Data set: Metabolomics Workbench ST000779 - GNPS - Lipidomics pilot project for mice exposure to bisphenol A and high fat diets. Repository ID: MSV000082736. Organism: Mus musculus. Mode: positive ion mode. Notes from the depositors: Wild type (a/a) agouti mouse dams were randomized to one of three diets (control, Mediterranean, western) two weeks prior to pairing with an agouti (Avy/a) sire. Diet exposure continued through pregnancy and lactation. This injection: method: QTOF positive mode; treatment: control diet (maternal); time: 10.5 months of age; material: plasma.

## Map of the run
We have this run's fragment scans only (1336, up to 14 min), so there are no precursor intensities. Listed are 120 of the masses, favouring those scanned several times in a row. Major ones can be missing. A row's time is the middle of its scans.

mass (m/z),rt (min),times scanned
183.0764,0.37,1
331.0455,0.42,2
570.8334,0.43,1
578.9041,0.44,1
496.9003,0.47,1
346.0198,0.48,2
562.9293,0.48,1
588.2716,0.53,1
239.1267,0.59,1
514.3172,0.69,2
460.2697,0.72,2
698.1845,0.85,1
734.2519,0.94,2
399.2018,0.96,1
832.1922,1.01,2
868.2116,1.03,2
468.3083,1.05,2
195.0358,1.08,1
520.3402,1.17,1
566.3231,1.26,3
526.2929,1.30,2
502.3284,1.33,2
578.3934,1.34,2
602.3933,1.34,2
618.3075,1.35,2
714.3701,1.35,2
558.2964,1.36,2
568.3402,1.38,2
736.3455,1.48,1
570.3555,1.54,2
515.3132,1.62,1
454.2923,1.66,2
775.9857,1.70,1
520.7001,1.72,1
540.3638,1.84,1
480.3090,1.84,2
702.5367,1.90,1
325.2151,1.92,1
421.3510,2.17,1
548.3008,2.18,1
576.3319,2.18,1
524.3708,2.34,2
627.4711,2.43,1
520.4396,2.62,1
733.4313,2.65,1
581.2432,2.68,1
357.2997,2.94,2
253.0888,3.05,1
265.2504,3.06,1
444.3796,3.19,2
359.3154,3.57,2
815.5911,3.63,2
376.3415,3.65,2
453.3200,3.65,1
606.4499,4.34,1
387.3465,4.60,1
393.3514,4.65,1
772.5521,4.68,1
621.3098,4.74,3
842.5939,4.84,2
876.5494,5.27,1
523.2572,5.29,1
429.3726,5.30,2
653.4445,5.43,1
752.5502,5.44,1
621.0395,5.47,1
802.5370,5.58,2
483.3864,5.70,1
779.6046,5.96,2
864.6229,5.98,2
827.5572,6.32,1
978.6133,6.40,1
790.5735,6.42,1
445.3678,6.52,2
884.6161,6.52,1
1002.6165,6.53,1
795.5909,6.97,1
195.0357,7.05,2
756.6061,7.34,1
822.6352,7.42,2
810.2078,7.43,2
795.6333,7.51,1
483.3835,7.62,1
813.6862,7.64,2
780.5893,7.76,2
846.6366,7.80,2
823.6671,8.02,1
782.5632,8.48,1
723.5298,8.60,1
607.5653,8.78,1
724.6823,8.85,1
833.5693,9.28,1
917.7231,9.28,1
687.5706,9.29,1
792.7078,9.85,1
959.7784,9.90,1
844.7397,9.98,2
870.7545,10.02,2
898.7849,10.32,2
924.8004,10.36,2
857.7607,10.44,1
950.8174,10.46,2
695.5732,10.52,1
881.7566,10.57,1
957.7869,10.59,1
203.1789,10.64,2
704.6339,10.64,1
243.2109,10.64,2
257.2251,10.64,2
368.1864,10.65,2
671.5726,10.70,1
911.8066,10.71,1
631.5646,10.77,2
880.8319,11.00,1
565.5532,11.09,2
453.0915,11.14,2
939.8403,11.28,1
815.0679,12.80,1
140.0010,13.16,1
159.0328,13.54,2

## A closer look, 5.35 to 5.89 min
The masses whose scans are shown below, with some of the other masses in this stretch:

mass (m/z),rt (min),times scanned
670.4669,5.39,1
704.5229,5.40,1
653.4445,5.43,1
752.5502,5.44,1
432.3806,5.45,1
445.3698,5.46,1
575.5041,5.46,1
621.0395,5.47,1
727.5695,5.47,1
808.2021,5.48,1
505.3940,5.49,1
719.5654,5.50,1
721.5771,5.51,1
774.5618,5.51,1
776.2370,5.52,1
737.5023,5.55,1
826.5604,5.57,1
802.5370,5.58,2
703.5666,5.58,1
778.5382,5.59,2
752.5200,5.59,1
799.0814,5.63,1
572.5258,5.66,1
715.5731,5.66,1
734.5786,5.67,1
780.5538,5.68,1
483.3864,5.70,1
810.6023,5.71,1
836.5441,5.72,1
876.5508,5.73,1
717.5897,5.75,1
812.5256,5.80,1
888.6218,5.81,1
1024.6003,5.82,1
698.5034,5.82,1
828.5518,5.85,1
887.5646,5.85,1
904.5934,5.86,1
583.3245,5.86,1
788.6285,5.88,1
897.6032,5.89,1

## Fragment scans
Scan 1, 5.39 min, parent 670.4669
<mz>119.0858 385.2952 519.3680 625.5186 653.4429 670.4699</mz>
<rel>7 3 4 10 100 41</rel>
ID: Best ion formula, uncertain: C40H64NO7+.
Peak formulas, by exact mass:
m/z 670.4699 C40H64NO7+ precursor
m/z 653.4429 C40H61O7+ (NH3 lost)
m/z 119.0858 C9H11+

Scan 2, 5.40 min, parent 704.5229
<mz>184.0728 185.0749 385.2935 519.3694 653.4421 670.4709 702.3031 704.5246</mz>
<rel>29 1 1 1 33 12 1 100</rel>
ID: Lipid: PC 30:1 (C38H74NO8P, [M+H]+).

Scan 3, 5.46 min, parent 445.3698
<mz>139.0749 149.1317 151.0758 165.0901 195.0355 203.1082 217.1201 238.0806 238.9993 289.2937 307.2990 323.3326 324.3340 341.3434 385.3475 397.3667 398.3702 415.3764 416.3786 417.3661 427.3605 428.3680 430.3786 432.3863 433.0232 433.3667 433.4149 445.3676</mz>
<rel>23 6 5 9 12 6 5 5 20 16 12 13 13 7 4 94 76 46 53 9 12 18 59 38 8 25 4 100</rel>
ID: Best ion formula, uncertain: C29H49O3+. This scan alone may not settle the call. Much of the strong signal is not assigned to this ion.

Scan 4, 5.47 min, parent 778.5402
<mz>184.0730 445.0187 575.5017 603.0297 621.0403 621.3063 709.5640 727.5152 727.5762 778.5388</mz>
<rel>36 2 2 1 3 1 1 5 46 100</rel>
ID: PC 36:6, C44H76NO8P, [M+H]+; phosphatidylcholine by its class-specific fragments.
Peak formulas, by exact mass:
m/z 778.5388 C44H77NO8P+ precursor
m/z 184.0730 C5H15NO4P+

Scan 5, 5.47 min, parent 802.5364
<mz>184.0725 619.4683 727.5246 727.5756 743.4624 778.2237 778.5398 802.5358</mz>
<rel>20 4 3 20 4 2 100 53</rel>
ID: Probably PC 36:5, C44H78NO8P, as [M+Na]+. This ion alone may not settle the call.

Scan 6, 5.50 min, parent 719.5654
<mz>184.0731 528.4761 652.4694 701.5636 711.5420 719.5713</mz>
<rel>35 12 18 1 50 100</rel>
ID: Best ion formula, uncertain: C39H80N2O7P+. This scan alone may not settle the call.

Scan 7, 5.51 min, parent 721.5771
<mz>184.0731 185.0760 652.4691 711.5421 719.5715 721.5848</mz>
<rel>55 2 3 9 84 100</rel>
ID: A weak lead: SM 34:1;O3, C39H79N2O7P, [M+H]+. The selected precursor is its M+2 isotope peak.

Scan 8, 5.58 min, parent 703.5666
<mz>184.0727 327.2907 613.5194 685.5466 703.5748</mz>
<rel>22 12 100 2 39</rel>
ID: Ranked ion formulas (unconfirmed): C47H75O4+, score 0.34. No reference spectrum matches.

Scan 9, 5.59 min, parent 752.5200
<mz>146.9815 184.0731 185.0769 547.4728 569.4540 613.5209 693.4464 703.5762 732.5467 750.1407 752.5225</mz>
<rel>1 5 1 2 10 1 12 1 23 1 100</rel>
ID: Best ion formula, uncertain: C40H76NNaO8P+.
Peak formulas, by exact mass:
m/z 752.5225 C40H76NNaO8P+ precursor
m/z 693.4464 C37H67NaO8P+ (C3H9N lost)
m/z 146.9815 C2H5NaO4P+

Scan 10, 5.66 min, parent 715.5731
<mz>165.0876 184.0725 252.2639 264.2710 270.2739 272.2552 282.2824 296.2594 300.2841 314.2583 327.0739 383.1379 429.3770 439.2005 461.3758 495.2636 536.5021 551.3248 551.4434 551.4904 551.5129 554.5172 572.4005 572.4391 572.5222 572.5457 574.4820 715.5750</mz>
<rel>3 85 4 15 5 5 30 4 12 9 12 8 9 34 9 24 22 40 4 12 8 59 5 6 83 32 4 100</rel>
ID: [M+H]+ of SM 35:2;O2, C40H79N2O6P (rule-based lipid annotation). Only the total of carbons and double bonds is known.
Peak formulas, by exact mass:
m/z 715.5750 C40H80N2O6P+ precursor
m/z 551.4904 C30H68N2O4P+
m/z 461.3758 C26H54O4P+
m/z 296.2594 C18H34NO2+

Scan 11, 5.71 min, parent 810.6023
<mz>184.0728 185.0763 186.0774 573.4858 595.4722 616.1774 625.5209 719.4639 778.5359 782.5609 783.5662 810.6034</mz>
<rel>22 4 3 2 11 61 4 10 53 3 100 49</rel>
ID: Best ion formula, uncertain: C46H85NO8P+. Much of the strong signal is not assigned to this ion.

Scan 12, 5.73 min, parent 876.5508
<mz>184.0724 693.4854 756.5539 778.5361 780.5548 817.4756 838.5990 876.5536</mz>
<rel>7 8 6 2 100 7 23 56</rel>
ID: Best ion formula, uncertain: C50H80NNaO8P+.

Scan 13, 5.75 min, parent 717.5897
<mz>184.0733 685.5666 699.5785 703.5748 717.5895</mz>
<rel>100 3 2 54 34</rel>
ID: sphingomyelin; SM 35:1;O2; C40H81N2O6P; [M+H]+.
Peak formulas, by exact mass:
m/z 717.5895 C40H82N2O6P+ precursor
m/z 703.5748 C39H80N2O6P+ (CH2 lost)
m/z 184.0733 C5H15NO4P+

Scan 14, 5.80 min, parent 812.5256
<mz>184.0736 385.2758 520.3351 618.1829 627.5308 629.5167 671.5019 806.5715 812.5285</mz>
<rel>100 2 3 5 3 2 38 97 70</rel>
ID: Formula only (level 4): ion C47H75NO8P+; adduct uncertain.
Peak formulas, by exact mass:
m/z 812.5285 C47H75NO8P+ precursor
m/z 184.0736 C5H15NO4P+

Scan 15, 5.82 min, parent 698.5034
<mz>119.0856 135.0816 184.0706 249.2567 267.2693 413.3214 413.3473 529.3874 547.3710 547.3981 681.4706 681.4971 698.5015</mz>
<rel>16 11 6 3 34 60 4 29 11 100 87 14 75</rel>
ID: Best ion formula, uncertain: C42H68NO7+.

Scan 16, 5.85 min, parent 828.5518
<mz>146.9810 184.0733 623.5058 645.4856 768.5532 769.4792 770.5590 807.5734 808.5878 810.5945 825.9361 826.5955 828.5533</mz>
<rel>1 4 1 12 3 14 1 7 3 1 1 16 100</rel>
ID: Best ion formula, uncertain: C46H80NNaO8P+. Likely class: Glycerophospholipids.
Peak formulas, by exact mass:
m/z 828.5533 C46H80NNaO8P+ precursor
m/z 769.4792 C43H71NaO8P+ (C3H9N lost)

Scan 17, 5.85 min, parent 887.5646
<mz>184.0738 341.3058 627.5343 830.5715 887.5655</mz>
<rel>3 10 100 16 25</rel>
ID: A weak lead: PI 38:4, C47H83O13P, [M+H]+.
Peak formulas, by exact mass:
m/z 887.5655 C47H84O13P+ precursor
m/z 830.5715 C45H83O11P+•
m/z 627.5343 C41H71O4+
m/z 341.3058 C21H41O3+

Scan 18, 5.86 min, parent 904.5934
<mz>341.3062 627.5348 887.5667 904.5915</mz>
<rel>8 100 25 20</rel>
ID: Appears at about the same time as scan 17, and the two masses fit one molecule, C47H83O13P, as [M+H]+ there and [M+NH4]+ here. So this ion is probably C47H87NO13P+.
Peak formulas, by exact mass:
m/z 904.5915 C47H87NO13P+ precursor
m/z 887.5667 C47H84O13P+ (NH3 lost)
m/z 627.5348 C41H71O4+
m/z 341.3062 C21H41O3+

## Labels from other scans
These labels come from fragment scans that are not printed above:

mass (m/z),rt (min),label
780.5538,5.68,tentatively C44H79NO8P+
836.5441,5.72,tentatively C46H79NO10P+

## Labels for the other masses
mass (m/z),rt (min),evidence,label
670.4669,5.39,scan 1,tentatively C40H64NO7+
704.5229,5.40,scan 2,"PC 30:1, C38H74NO8P [M+H]+"
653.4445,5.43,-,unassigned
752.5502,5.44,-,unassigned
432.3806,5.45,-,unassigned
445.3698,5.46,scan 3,tentatively C29H49O3+ (the spectrum may be mixed)
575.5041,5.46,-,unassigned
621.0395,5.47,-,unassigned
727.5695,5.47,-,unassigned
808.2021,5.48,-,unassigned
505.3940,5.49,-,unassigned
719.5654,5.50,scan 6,tentatively C39H80N2O7P+
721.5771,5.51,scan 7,perhaps an isotope peak of C39H80N2O7P+
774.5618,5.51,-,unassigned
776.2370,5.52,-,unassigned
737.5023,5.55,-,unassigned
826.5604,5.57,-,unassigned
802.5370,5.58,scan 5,"likely PC 36:5, C44H78NO8P [M+Na]+"
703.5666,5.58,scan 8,unassigned
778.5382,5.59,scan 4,"PC 36:6, C44H76NO8P [M+H]+"
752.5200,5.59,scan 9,tentatively C40H76NNaO8P+
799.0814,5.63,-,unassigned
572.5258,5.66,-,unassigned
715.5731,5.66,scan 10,"SM 35:2;O2, C40H79N2O6P [M+H]+"
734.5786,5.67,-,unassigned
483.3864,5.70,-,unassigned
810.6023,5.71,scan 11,tentatively C46H85NO8P+ (the spectrum may be mixed)
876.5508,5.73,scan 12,tentatively C50H80NNaO8P+
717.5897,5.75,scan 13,"SM 35:1;O2, C40H81N2O6P [M+H]+"
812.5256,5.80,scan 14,C47H75NO8P+
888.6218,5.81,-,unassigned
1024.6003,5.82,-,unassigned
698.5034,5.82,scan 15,tentatively C42H68NO7+
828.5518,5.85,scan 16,tentatively C46H80NNaO8P+
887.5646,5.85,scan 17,"tentatively PI 38:4, C47H83O13P [M+H]+"
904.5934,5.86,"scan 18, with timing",probably [M+NH4]+ of the molecule that gives 887.5646 (tentatively PI 38:4)
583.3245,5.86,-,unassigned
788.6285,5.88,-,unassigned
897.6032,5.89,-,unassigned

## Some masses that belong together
- At 5.85 min, 2 masses probably come from one molecule, tentatively PI 38:4 (C47H83O13P): 887.5646 [M+H]+ and 904.5934 [M+NH4]+.